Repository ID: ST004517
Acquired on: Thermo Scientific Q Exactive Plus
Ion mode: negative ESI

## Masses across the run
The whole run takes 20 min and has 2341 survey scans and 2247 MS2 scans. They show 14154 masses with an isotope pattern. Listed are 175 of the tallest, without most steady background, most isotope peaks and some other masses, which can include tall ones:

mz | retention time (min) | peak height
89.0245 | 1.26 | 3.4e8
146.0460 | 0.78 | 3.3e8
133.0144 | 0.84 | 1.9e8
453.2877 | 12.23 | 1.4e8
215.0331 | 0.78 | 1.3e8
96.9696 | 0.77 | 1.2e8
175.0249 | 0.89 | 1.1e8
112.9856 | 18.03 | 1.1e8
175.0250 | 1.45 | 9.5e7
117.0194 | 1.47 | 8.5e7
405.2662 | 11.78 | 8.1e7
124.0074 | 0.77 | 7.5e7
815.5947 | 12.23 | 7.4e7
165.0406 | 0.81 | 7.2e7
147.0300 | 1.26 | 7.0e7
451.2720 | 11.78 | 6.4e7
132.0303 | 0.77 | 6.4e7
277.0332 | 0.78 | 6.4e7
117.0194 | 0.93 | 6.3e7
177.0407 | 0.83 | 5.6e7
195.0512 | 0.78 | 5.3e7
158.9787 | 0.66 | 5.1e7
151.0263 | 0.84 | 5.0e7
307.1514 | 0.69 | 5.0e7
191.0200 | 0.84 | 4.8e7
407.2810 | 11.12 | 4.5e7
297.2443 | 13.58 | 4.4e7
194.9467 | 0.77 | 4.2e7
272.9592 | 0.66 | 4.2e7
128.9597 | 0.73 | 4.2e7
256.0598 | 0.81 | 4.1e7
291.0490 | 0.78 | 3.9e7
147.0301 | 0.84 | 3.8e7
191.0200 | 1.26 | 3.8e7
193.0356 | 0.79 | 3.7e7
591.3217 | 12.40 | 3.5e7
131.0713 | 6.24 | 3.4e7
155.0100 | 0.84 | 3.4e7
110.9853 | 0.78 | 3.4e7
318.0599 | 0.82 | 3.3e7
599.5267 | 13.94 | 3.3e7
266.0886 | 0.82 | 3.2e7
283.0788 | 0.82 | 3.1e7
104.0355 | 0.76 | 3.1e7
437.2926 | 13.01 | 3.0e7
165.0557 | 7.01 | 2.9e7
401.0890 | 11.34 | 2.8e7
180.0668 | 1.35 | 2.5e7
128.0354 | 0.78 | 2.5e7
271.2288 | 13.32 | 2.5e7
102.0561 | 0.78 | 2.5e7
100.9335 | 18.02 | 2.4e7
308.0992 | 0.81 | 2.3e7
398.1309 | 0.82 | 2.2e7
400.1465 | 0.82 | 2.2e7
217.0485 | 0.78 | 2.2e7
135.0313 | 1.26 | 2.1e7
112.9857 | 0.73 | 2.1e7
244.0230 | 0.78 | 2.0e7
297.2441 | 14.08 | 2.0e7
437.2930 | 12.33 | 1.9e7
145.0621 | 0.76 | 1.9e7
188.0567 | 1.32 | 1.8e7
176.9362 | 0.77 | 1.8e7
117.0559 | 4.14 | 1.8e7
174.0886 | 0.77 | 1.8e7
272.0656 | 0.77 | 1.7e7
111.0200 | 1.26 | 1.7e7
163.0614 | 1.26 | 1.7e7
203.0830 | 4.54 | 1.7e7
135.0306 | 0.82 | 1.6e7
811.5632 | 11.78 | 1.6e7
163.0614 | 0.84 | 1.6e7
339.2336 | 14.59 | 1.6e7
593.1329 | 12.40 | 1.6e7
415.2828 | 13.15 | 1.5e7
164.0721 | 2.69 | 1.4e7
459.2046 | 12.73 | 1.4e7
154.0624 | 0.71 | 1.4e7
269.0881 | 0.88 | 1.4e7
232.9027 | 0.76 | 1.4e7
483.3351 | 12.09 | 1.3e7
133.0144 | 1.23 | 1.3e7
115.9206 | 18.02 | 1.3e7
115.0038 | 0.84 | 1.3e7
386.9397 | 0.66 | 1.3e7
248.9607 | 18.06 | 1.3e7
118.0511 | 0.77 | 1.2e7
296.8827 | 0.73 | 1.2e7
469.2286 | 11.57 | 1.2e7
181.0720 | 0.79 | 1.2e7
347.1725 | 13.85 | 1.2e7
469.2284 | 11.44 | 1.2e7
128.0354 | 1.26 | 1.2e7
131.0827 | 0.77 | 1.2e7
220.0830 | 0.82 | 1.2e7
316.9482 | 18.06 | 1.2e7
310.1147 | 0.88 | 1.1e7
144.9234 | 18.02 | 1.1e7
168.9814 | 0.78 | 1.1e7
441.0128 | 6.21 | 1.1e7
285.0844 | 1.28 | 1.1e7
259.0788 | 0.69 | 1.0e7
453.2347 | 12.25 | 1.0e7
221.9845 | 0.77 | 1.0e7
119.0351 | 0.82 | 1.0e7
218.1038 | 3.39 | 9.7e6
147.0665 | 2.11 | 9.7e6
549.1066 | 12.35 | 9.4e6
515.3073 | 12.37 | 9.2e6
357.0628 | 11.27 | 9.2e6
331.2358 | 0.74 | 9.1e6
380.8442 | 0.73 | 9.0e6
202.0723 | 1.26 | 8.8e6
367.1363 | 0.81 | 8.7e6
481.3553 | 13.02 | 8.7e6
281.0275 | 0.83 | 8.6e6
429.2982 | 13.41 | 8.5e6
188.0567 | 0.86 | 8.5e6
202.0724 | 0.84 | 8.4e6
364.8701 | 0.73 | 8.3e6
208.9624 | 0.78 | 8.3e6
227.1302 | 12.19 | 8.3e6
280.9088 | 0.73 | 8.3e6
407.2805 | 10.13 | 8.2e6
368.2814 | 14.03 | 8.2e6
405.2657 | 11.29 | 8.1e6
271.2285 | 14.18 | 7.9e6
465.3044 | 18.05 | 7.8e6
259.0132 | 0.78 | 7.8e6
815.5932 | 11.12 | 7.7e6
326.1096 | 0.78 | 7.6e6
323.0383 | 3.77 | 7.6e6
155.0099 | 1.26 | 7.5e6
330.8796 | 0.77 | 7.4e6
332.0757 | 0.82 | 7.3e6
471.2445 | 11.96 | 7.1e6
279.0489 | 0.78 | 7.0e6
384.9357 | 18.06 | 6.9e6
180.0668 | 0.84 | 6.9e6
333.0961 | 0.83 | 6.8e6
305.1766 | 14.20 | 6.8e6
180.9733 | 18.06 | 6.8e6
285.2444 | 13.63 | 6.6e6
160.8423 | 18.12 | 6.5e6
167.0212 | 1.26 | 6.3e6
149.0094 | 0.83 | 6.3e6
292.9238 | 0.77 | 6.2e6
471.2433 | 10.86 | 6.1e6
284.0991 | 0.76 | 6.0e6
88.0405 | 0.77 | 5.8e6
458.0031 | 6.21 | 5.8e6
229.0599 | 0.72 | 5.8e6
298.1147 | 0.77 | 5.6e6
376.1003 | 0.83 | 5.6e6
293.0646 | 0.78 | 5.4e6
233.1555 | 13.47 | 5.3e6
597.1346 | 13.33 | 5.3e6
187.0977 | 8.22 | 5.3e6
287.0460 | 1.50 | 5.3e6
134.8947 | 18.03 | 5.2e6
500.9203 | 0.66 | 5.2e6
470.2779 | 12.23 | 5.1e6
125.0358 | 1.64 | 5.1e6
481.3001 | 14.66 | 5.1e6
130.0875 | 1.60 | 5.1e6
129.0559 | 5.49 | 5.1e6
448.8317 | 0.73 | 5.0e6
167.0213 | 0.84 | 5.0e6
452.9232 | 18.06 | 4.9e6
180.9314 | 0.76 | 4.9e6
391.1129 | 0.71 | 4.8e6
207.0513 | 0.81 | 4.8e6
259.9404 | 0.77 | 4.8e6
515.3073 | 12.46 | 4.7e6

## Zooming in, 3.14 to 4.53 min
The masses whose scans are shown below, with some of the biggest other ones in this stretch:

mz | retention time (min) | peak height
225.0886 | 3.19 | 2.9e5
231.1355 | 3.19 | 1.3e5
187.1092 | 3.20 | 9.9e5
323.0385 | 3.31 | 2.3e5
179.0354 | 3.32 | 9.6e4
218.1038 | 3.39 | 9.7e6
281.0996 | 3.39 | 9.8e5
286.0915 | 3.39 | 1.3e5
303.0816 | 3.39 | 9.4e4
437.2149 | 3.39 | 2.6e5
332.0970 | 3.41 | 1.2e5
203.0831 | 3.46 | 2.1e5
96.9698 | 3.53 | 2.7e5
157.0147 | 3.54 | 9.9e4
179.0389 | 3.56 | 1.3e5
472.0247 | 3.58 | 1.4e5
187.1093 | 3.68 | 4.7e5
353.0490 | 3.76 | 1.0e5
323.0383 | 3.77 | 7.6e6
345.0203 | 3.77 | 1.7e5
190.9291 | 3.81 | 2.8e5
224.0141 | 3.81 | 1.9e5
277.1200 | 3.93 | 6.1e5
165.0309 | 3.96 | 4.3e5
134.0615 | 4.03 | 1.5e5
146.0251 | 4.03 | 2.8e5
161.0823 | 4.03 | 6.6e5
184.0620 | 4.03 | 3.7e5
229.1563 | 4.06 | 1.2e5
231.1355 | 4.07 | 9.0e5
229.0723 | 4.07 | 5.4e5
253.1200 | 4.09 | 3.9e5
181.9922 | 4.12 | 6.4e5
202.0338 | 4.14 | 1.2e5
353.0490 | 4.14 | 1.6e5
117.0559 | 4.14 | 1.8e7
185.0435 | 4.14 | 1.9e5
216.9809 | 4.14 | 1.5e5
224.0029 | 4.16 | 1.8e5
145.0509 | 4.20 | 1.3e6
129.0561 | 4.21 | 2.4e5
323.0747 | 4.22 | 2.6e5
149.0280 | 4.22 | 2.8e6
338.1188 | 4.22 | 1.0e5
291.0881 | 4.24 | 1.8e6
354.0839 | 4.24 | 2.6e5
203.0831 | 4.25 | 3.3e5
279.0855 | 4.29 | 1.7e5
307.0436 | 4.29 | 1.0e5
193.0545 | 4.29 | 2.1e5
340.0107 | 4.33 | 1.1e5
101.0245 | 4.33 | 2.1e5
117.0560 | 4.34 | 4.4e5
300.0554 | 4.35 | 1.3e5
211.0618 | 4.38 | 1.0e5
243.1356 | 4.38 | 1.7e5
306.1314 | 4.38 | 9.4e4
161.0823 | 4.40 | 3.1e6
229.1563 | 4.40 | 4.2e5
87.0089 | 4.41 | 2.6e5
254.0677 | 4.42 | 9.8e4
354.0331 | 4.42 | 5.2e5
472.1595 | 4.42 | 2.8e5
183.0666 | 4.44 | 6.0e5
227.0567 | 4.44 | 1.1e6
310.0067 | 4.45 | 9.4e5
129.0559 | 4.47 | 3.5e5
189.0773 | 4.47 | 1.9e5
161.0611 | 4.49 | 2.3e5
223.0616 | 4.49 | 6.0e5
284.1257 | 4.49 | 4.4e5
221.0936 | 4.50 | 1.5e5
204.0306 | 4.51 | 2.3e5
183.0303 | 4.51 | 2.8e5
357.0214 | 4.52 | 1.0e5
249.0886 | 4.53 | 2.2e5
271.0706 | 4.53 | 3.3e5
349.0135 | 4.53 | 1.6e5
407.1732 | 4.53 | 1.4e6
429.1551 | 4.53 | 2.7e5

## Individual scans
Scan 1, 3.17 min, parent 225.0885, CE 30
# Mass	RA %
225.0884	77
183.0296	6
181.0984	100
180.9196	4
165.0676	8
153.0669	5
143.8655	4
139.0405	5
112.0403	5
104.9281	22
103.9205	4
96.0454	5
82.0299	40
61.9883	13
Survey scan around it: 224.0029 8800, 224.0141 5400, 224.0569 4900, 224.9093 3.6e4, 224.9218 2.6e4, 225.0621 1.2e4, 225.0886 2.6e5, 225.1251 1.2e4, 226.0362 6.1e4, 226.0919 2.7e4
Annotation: Composition C10H13N2O4-; not identified further. Class: Carboxylic acids and derivatives.
Peaks: 82.0299 = C4H4NO- | 96.0454 = C5H6NO- | 112.0403 = C5H6NO2- | 139.0405 = C7H7O3- loss of C3H6N2O | 153.0669 = C7H9N2O2- loss of C3H4O2 | 165.0676 = C8H9N2O2- loss of C2H4O2 | 181.0984 = C9H13N2O2- loss of CO2 | 225.0884 = C10H13N2O4- (precursor)

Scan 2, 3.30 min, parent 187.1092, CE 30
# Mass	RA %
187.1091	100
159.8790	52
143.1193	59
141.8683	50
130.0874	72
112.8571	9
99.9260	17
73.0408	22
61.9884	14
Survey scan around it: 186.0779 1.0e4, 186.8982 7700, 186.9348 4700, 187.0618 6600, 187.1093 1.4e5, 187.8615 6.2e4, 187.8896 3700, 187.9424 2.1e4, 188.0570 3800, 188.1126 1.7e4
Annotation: Composition C8H15N2O3-; not identified further.
Peaks: 73.0408 = C2H5N2O- | 130.0874 = C6H12NO2- loss of C2H3NO | 143.1193 = C7H15N2O- loss of CO2 | 187.1091 = C8H15N2O3- (precursor)

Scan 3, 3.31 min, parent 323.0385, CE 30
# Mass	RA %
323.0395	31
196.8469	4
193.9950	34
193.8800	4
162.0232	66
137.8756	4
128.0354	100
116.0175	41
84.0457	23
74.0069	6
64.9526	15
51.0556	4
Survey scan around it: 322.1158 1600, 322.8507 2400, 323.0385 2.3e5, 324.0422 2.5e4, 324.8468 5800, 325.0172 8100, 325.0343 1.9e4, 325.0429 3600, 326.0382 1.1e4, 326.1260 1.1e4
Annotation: Composition C10H15N2O6S2-; not identified further. Class: Carboxylic acids and derivatives.
Peaks: 64.9526 = HS2- | 74.0069 = C2H4NS- | 84.0457 = C4H6NO- | 116.0175 = C4H6NOS- | 128.0354 = C5H6NO3- | 162.0232 = C5H8NO3S- | 193.9950 = C5H8NO3S2- | 323.0395 = C10H15N2O6S2- (precursor)

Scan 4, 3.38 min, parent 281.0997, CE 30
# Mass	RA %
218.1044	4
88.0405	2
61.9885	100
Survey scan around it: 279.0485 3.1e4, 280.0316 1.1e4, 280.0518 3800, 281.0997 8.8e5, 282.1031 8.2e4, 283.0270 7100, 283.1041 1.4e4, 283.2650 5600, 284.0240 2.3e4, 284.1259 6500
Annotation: Composition C9H17N2O8-; not identified further.

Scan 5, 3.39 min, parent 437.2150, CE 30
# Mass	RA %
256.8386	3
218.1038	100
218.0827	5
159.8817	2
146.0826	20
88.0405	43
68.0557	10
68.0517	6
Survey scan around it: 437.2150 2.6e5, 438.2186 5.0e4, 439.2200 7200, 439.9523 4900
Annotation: Composition C18H33N2O10-; not identified further. Class: Organooxygen compounds.
Peaks: 88.0405 = C3H6NO2- | 146.0826 = C6H12NO3- | 218.0827 = C12H12NO3- | 218.1038 = C9H16NO5-

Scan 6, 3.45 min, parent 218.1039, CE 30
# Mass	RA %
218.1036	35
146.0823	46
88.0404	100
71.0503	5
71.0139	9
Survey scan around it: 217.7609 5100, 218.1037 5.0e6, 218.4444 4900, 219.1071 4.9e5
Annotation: Putatively pantothenic acid (C9H17NO5, [M-H]-): CC(C)(CO)C(O)C(=O)NCCC(=O)O Regioisomers cannot be ruled out by MS2. (Organic oxygen compounds > Organooxygen compounds).
Peaks: 71.0139 = C3H3O2- | 71.0503 = C4H7O- from *C(C)(C)CO | 88.0404 = C3H6NO2- | 146.0823 = C6H12NO3- from *NC(=O)C(O)C(C)(C)CO | 218.1036 = C9H16NO5- (precursor)

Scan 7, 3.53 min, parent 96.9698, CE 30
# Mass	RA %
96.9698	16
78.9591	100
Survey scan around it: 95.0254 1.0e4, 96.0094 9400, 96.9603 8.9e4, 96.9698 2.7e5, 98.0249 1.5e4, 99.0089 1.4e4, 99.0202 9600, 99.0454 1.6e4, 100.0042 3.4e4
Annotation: Ion formula probably CH2ClO3-.
Peaks: 78.9591 = CClO2- loss of H2O | 96.9698 = CH2ClO3- (precursor)
Candidates for CH3ClO3 [M-H]-, with the chance of each: chloromethanetriol, OC(O)(O)Cl, p=0.14 | none of these, p=0.86

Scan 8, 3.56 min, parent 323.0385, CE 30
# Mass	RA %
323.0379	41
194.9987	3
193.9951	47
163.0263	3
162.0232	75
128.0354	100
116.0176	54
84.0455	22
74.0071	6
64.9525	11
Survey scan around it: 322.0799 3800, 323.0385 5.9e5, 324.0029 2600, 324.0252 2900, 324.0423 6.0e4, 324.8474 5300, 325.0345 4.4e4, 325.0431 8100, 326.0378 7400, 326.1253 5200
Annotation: Composition C10H15N2O6S2-; not identified further. Class: Carboxylic acids and derivatives.
Peaks: 64.9525 = HS2- | 74.0071 = C2H4NS- | 84.0455 = C4H6NO- | 116.0176 = C4H6NOS- | 128.0354 = C5H6NO3- | 162.0232 = C5H8NO3S- | 193.9951 = C5H8NO3S2- | 323.0379 = C10H15N2O6S2- (precursor)

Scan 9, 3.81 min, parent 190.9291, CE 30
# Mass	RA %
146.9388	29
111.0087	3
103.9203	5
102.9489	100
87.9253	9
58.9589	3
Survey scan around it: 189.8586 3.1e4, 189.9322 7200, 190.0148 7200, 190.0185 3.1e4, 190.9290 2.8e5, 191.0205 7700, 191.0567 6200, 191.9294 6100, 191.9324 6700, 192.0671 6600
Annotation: Likely inorganic or metal-containing ion.

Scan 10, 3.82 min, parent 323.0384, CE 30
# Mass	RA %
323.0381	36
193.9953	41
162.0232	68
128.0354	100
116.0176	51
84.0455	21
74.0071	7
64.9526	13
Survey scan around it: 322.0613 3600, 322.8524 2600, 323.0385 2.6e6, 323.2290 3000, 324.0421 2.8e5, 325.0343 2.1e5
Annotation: Composition C10H15N2O6S2-; not identified further. Class: Carboxylic acids and derivatives.
Peaks: 64.9526 = HS2- | 74.0071 = C2H4NS- | 84.0455 = C4H6NO- | 116.0176 = C4H6NOS- | 128.0354 = C5H6NO3- | 162.0232 = C5H8NO3S- | 193.9953 = C5H8NO3S2- | 323.0381 = C10H15N2O6S2- (precursor)

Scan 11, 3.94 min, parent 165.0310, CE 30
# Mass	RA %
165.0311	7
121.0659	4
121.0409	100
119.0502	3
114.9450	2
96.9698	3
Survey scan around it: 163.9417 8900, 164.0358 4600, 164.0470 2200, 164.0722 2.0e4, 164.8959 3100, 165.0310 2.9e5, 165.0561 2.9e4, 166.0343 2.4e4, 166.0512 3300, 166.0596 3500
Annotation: Likely formula C7H6N2O3 ([M-H]-, ion C7H5N2O3-).
Peaks: 121.0409 = C6H5N2O- loss of CO2 | 165.0311 = C7H5N2O3- (precursor)

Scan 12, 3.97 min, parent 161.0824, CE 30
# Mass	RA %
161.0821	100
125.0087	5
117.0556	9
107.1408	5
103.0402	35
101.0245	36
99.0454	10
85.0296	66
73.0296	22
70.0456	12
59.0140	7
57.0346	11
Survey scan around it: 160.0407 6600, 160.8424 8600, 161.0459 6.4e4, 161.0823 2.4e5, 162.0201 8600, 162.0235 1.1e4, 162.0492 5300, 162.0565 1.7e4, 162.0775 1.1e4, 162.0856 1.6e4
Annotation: Composition C7H13O4-; not identified further.
Peaks: 57.0346 = C3H5O- | 59.0140 = C2H3O2- | 73.0296 = C3H5O2- loss of C4H8O2 | 85.0296 = C4H5O2- loss of C3H8O2 | 99.0454 = C5H7O2- loss of C2H6O2 | 101.0245 = C4H5O3- loss of C3H8O | 103.0402 = C4H7O3- loss of C3H6O | 117.0556 = C5H9O3- loss of C2H4O | 161.0821 = C7H13O4- (precursor)

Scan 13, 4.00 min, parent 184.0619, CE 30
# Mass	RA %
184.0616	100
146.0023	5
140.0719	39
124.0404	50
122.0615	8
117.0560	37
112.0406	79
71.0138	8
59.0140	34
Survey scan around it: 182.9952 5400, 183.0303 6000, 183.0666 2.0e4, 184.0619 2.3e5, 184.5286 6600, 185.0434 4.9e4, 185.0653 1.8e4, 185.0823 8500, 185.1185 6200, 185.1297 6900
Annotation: Composition C8H10NO4-; not identified further.
Peaks: 59.0140 = C2H3O2- | 71.0138 = C3H3O2- | 112.0406 = C5H6NO2- loss of C3H4O2 | 117.0560 = C5H9O3- loss of C3HNO | 122.0615 = C7H8NO- loss of CH2O3 | 124.0404 = C6H6NO2- loss of C2H4O2 | 140.0719 = C7H10NO2- loss of CO2 | 184.0616 = C8H10NO4- (precursor)

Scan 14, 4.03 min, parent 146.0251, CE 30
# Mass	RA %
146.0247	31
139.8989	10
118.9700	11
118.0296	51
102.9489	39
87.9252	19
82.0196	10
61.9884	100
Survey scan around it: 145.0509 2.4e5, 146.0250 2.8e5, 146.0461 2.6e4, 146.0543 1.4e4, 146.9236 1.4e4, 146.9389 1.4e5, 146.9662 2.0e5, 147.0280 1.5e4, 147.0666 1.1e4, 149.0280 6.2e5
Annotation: Ion formula probably C8H4NO2-. Some main peaks are unassigned, so the spectrum may be mixed.

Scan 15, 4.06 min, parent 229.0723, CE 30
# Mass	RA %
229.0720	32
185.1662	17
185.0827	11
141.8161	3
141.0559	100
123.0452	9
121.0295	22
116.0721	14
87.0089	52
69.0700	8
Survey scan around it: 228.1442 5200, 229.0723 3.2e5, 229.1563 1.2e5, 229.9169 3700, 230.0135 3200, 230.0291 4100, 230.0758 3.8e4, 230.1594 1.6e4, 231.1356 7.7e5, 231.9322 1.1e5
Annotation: Ion formula probably C10H13O6-.
Peaks: 87.0089 = C3H3O3- | 121.0295 = C7H5O2- | 123.0452 = C7H7O2- | 141.0559 = C7H9O3- loss of C3H4O3 | 185.0827 = C9H13O4- loss of CO2 | 229.0720 = C10H13O6- (precursor)

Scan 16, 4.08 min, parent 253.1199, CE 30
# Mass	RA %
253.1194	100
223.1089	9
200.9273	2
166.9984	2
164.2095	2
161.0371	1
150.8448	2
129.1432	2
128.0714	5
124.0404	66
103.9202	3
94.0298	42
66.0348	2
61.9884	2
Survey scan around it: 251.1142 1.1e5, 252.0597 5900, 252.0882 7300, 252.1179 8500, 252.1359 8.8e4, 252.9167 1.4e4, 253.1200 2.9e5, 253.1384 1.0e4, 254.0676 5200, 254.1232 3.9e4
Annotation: Likely formula C12H18N2O4 ([M-H]-, ion C12H17N2O4-).
Peaks: 94.0298 = C5H4NO- | 124.0404 = C6H6NO2- | 128.0714 = C6H10NO2- | 223.1089 = C11H15N2O3- loss of CH2O | 253.1194 = C12H17N2O4- (precursor)
Candidates for C12H18N2O4 [M-H]-, with the chance of each: pyrraline, NC(CCCCn1c(C=O)ccc1CO)C(=O)O, p=0.23 | Pyridosine, Cc1cc(=O)c(O)cn1CCCCC(N)C(=O)O, p=0.06 | NC(CCCC[n+]1cc([O-])cc(CO)c1)C(=O)O, p=0.03 | CCCCC(Nn1c(C=O)ccc1CO)C(=O)O, p=0.03 | none of these, p=0.65

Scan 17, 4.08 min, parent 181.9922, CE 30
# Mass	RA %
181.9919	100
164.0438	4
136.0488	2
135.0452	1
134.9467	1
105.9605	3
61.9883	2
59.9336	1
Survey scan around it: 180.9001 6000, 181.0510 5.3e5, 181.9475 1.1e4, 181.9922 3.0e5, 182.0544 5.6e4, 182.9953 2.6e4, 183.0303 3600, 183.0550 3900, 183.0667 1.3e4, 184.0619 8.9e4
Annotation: Composition C7H4NO3S-; not identified further.

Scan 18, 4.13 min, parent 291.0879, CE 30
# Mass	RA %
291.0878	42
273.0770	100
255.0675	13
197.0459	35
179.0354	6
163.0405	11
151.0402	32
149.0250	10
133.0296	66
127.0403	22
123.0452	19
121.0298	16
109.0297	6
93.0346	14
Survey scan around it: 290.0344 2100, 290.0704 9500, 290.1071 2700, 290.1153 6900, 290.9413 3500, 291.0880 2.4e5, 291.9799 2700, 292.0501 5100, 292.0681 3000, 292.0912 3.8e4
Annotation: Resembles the [M-H]- spectrum of tetrahydrodaidzein (Oc1ccc(C2COc3cc(O)ccc3C2O)cc1, m/z 257.0819); the precursor differs by +H2O2. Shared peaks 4, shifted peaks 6. Formula C15H16O6, [M-H]-. The link is tentative.
Peaks: 93.0346 = C6H5O- | 109.0297 = C6H5O2- | 121.0298 = C7H5O2- | 123.0452 = C7H7O2- | 127.0403 = C6H7O3- | 133.0296 = C8H5O2- | 151.0402 = C8H7O3- | 179.0354 = C9H7O4- | 273.0770 = C15H13O5- loss of H2O | 291.0878 = C15H15O6- (precursor)

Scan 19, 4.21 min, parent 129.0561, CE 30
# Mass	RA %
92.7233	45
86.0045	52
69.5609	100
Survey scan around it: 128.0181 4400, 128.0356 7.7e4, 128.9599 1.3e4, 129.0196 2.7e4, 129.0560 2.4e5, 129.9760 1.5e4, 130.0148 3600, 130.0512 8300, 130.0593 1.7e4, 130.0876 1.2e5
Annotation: Ion formula probably C6H9O3-. This scan alone may not settle the call. Some main peaks are unassigned, so the spectrum may be mixed.

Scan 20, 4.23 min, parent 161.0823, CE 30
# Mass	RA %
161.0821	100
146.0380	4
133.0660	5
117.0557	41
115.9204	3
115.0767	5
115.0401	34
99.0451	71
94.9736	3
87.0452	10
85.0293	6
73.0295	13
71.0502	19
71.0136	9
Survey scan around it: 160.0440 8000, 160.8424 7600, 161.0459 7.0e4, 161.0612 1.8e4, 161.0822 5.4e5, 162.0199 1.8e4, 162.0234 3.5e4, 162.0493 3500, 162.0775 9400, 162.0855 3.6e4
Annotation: Composition C7H13O4-; not identified further.
Peaks: 71.0136 = C3H3O2- loss of C4H10O2 | 71.0502 = C4H7O- loss of C3H6O3 | 73.0295 = C3H5O2- loss of C4H8O2 | 85.0293 = C4H5O2- loss of C3H8O2 | 87.0452 = C4H7O2- loss of C3H6O2 | 99.0451 = C5H7O2- loss of C2H6O2 | 115.0401 = C5H7O3- loss of C2H6O | 115.0767 = C6H11O2- loss of CH2O2 | 117.0557 = C5H9O3- loss of C2H4O | 161.0821 = C7H13O4- (precursor)

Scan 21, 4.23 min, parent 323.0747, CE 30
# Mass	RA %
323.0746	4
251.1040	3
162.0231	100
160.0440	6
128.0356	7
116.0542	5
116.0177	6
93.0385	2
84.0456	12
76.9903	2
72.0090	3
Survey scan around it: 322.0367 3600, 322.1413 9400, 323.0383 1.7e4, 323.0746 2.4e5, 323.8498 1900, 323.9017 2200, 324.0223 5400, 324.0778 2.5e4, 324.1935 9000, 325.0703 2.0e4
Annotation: Ion formula probably C11H19N2O5S2-. Class: Carboxylic acids and derivatives.
Peaks: 84.0456 = C4H6NO- | 116.0177 = C4H6NOS- | 116.0542 = C5H10NS- | 128.0356 = C5H6NO3- | 160.0440 = C6H10NO2S- | 162.0231 = C5H8NO3S- | 323.0746 = C11H19N2O5S2- (precursor)

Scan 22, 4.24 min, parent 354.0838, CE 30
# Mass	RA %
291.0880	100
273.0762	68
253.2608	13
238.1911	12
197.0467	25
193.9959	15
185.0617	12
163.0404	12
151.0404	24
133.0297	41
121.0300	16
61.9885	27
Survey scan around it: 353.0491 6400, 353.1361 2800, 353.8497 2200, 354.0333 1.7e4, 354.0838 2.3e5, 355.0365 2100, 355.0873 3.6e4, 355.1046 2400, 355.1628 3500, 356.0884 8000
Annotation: Elutes with scan 18, and the two masses fit one molecule, C15H16O6, as [M-H]- there and [M+NO3]- here. So this ion is probably C15H16NO9-.

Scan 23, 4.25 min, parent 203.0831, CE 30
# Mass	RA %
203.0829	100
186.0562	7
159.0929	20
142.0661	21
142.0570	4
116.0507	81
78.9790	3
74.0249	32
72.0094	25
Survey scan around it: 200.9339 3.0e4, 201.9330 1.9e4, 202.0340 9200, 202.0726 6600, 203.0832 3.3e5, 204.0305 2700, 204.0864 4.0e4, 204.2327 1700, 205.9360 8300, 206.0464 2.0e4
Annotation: Level 2: Tryptophan | C11H12N2O2 | [M-H]- | NC(Cc1c[nH]c2ccccc12)C(=O)O A positional isomer or stereoisomer could give the same spectrum.
Peaks: 72.0094 = C2H2NO2- | 74.0249 = C2H4NO2- glycinate | 116.0507 = C8H6N- from *c1c[nH]c2ccccc12 | 142.0661 = C10H8N- loss of CH3NO2 | 159.0929 = C10H11N2- loss of CO2 | 186.0562 = C11H8NO2- loss of NH3 | 203.0829 = C11H11N2O2- (precursor)

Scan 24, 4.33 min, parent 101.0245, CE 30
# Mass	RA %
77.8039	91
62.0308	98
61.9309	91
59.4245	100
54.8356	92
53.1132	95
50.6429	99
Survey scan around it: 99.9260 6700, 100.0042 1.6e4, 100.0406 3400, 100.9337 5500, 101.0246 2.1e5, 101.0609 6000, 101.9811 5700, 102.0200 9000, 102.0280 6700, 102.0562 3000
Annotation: Ion formula probably C4H5O3-. This scan alone may not settle the call. Some main peaks are unassigned, so the spectrum may be mixed.

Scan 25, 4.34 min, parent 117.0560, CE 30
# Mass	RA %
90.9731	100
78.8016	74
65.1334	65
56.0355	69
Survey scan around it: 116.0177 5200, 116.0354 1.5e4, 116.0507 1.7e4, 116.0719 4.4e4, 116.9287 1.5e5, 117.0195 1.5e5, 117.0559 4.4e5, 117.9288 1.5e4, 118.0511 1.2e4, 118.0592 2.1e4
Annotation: Composition C5H9O3-; not identified further. This scan alone may not settle the call. Some main peaks are unassigned, so the spectrum may be mixed.

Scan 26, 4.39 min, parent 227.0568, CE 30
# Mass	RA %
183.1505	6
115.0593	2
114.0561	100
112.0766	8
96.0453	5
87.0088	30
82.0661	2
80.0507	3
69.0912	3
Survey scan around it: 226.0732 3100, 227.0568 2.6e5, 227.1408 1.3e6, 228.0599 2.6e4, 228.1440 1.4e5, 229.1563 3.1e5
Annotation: No annotation. The spectrum may be mixed.

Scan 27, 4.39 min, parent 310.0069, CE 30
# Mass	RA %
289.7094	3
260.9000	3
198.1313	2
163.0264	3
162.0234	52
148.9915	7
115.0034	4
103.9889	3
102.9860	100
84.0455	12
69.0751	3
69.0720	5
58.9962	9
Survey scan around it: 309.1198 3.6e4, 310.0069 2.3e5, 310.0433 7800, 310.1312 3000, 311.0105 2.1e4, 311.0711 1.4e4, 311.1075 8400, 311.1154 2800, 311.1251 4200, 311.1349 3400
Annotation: Likely formula C9H13NO7S2 ([M-H]-, ion C9H12NO7S2-).
Peaks: 58.9962 = C2H3S- | 69.0720 = C5H9- | 84.0455 = C4H6NO- | 102.9860 = C3H3O2S- | 148.9915 = C4H5O4S- | 162.0234 = C5H8NO3S-
Candidates for C9H13NO7S2 [M-H]-, with the chance of each: CC(=O)NC(CSSC(CC(=O)O)C(=O)O)C(=O)O (in silico), p=0.19 | none of these, p=0.81

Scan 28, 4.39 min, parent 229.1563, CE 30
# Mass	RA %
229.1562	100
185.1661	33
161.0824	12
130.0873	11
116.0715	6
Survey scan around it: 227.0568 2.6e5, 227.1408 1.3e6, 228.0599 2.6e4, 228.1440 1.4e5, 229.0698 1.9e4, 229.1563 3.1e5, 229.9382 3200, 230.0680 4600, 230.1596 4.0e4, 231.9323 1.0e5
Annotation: Likely formula C11H22N2O3 ([M-H]-, ion C11H21N2O3-). Class: Carboxylic acids and derivatives.
Peaks: 116.0715 = C5H10NO2- | 130.0873 = C6H12NO2- loss of C5H9NO | 185.1661 = C10H21N2O- loss of CO2 | 229.1562 = C11H21N2O3- (precursor)
Candidates for C11H22N2O3 [M-H]-, with the chance of each: Valylleucine, CC(C)CC(NC(=O)C(N)C(C)C)C(=O)O, p=0.40 | Leucylvaline, CC(C)CC(N)C(=O)NC(C(=O)O)C(C)C, p=0.09 | 2-(5-aminopentanoylamino)-3-methylpentanoic acid, CCC(C)C(NC(=O)CCCCN)C(=O)O (in silico), p=0.04 | H-Ile-Val-OH, CCC(C)C(N)C(=O)NC(C(=O)O)C(C)C, p=0.03 | none of these, p=0.44

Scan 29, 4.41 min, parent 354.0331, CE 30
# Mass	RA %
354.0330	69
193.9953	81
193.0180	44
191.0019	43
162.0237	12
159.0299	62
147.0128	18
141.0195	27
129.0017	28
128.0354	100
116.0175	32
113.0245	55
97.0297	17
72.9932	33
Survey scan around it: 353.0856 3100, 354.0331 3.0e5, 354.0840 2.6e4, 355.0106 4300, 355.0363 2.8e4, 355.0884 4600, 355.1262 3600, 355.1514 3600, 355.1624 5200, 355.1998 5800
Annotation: No annotation.

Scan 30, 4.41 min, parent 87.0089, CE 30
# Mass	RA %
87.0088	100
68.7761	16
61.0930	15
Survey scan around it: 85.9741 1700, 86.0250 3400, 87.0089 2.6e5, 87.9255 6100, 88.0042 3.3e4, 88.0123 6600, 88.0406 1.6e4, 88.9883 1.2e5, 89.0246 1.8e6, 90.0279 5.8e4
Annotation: Ion formula probably C3H3O3-. Possibly formed in the source.

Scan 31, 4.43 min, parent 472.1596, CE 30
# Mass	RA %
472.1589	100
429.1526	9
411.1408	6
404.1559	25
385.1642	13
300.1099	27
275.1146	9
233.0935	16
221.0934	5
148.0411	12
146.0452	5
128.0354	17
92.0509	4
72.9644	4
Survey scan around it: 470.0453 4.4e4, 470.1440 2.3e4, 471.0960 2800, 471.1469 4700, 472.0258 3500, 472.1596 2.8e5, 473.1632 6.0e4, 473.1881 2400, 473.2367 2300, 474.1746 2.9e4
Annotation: Likely formula C20H23N7O7 ([M-H]-, ion C20H22N7O7-). Class: Carboxylic acids and derivatives.
Peaks: 92.0509 = C6H6N- | 128.0354 = C5H6NO3- | 146.0452 = C5H8NO4- | 148.0411 = C8H6NO2- | 221.0934 = C11H13N2O3- | 233.0935 = C12H13N2O3- | 385.1642 = C18H21N6O4- loss of C2HNO3 | 411.1408 = C19H19N6O5- loss of CH3NO2 | 429.1526 = C19H21N6O6- loss of HNCO | 472.1589 = C20H22N7O7- (precursor)
Candidates for C20H23N7O7 [M-H]-, with the chance of each: N=c1nc(O)c2c([nH]1)N=CC(CNc1ccc(C(=O)NC(CCC(=O)O)C(=O)O)cc1)N2CO, p=0.14 | CN1C(=O)c2nc(N)nc(=O)n2CC1CNc1ccc(C(=O)NC(CCC(=O)O)C(=O)O)cc1, p=0.07 | Nc1nc(O)c2c(n1)NC(CNc1ccc(C(=O)NC(CCC(=O)O)C(=O)O)cc1)CN2C=O, p=0.04 | none of these, p=0.75

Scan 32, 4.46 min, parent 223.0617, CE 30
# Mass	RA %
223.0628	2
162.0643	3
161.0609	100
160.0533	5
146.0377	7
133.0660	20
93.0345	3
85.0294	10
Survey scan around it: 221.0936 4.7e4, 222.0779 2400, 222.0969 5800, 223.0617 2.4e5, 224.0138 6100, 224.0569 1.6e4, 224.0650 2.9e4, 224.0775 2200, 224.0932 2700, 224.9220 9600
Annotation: Likely formula C11H12O5 ([M-H]-, ion C11H11O5-).
Peaks: 85.0294 = C4H5O2- | 133.0660 = C9H9O- loss of C2H2O4 | 161.0609 = C10H9O2- loss of CH2O3 | 223.0628 = C11H11O5- (precursor)

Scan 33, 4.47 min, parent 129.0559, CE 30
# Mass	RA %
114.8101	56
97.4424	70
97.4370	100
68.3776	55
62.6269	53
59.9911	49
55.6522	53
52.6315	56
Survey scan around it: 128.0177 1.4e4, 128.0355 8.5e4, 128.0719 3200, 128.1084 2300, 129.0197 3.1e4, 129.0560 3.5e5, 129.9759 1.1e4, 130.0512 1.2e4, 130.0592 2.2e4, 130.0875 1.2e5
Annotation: Ion formula probably C6H9O3-. This scan alone may not settle the call. Some main peaks are unassigned, so the spectrum may be mixed.

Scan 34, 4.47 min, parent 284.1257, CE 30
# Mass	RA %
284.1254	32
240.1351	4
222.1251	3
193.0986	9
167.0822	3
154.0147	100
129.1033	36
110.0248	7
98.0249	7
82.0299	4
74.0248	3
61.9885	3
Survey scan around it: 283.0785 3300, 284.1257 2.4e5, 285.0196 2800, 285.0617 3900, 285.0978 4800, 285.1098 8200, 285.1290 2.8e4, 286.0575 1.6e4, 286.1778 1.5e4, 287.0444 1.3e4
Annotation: Ion formula probably C12H18N3O5-. Class: Carboxylic acids and derivatives.
Peaks: 82.0299 = C4H4NO- | 98.0249 = C4H4NO2- | 110.0248 = C5H4NO2- | 129.1033 = C6H13N2O- | 154.0147 = C6H4NO4- | 193.0986 = C10H13N2O2- loss of C2H5NO3 | 240.1351 = C11H18N3O3- loss of CO2 | 284.1254 = C12H18N3O5- (precursor)

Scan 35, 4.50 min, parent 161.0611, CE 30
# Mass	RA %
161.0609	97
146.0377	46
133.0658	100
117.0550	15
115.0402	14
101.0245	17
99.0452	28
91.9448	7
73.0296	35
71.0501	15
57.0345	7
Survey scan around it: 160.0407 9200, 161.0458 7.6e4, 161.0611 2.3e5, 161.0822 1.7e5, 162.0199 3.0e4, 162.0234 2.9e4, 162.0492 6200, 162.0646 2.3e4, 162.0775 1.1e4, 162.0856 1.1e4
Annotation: Appears at about the same time as scan 32, which has this ion among its fragments, so it may be a piece formed before the scan. From this scan alone: Likely formula C10H10O2 ([M-H]-, ion C10H9O2-).
Peaks: 57.0345 = C3H5O- | 73.0296 = C3H5O2- loss of C7H4 | 133.0658 = C9H9O- loss of CO | 146.0377 = C9H6O2-• | 161.0609 = C10H9O2- (precursor)
Candidates for C10H10O2 [M-H]-, with the chance of each: 3,6-dimethyl-1-benzofuran-4-ol, Cc1cc(O)c2c(C)coc2c1, p=0.10 | 4-hydroxy-7-methyl-1-indanone, Cc1ccc(O)c2c1C(=O)CC2, p=0.06 | 3,6-dimethyl-1-benzofuran-5-ol, Cc1cc2occ(C)c2cc1O, p=0.05 | none of these, p=0.79

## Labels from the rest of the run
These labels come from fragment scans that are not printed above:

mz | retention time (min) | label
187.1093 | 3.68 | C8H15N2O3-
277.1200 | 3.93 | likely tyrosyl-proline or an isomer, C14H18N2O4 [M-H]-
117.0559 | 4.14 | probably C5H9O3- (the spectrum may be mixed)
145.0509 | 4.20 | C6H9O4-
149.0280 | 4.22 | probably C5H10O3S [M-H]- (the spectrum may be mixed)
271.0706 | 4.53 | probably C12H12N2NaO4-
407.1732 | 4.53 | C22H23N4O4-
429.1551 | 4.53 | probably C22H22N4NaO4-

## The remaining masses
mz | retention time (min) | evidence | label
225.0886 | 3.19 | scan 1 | C10H13N2O4-
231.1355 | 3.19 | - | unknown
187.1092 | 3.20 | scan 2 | C8H15N2O3-
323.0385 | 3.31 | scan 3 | C10H15N2O6S2-
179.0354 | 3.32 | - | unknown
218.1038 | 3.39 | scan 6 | putatively pantothenic acid, C9H17NO5 [M-H]-
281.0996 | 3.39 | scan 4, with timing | probably [M+NO3]- of the molecule that gives 218.1038 (putatively pantothenic acid)
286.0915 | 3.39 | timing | probably [M-H+HCOONa]- of the molecule that gives 218.1038 (putatively pantothenic acid)
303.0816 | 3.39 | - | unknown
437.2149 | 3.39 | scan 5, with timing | probably [2M-H]- of the molecule that gives 218.1038 (putatively pantothenic acid)
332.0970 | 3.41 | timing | probably [M+CF3COO]- of the molecule that gives 218.1038 (putatively pantothenic acid)
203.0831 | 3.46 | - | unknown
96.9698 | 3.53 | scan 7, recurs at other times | tentatively CH2ClO3- (perhaps background, or a peak's tail)
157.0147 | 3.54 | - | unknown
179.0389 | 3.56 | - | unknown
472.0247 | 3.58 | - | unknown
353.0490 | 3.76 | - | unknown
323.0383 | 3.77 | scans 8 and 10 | C10H15N2O6S2-
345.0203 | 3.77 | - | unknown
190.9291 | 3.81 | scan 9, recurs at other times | probably an inorganic or metal-containing ion (perhaps background, or a peak's tail)
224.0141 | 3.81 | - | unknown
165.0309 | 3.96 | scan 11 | probably C7H6N2O3 [M-H]-
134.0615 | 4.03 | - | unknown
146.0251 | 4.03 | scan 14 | tentatively C8H4NO2- (the spectrum may be mixed)
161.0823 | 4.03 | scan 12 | C7H13O4-
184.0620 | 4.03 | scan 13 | C8H10NO4-
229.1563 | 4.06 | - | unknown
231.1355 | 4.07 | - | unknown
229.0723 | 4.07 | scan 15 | tentatively C10H13O6-
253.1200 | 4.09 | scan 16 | probably C12H18N2O4 [M-H]-
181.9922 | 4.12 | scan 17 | probably C7H4NO3S-
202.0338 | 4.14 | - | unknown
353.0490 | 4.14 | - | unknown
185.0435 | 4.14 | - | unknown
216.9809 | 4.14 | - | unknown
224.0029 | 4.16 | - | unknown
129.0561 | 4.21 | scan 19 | tentatively C6H9O3- (the spectrum may be mixed)
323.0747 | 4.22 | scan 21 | tentatively C11H19N2O5S2-
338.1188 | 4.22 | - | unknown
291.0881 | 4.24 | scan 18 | probably C15H16O6 [M-H]-
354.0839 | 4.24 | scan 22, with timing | probably [M+NO3]- of the molecule that gives 291.0881 (C15H16O6)
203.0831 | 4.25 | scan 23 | putatively Tryptophan, C11H12N2O2 [M-H]-
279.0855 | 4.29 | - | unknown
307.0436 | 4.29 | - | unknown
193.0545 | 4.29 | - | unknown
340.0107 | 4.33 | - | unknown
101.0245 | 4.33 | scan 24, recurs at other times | tentatively C4H5O3- (the spectrum may be mixed) (perhaps background, or a peak's tail)
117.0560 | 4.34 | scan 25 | probably C5H9O3- (the spectrum may be mixed)
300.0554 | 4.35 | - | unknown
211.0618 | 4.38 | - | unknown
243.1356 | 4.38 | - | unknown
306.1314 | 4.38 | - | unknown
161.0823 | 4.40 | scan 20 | C7H13O4-
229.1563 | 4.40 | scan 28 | probably C11H22N2O3 [M-H]-
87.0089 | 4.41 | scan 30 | tentatively C3H3O3-
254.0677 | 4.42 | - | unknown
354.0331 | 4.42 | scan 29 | unknown
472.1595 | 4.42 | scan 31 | probably C20H23N7O7 [M-H]-
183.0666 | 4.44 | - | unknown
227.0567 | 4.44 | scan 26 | unknown
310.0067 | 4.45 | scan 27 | probably C9H13NO7S2 [M-H]-
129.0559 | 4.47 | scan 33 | tentatively C6H9O3- (the spectrum may be mixed)
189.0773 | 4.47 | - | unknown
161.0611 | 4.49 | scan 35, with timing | C10H9O2-, probably an in-source fragment of the molecule that gives 223.0616 (C11H12O5)
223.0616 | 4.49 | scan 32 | probably C11H12O5 [M-H]-
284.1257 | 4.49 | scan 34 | tentatively C12H18N3O5-
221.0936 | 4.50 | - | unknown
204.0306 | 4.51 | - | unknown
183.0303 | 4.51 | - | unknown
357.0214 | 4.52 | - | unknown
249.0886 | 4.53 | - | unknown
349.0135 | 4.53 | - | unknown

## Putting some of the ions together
- At 3.39 min, 5 masses probably come from one molecule, putatively pantothenic acid (C9H17NO5): 218.1038 [M-H]-, 281.0996 [M+NO3]-, 286.0915 [M-H+HCOONa]-, 332.0970 [M+CF3COO]- and 437.2149 [2M-H]-.
- At 4.24 min, 2 masses probably come from one molecule, C15H16O6: 291.0881 [M-H]- and 354.0839 [M+NO3]-.
- At 4.49 min, 2 masses probably come from one molecule, C11H12O5: 223.0616 [M-H]- and 161.0611 fragment.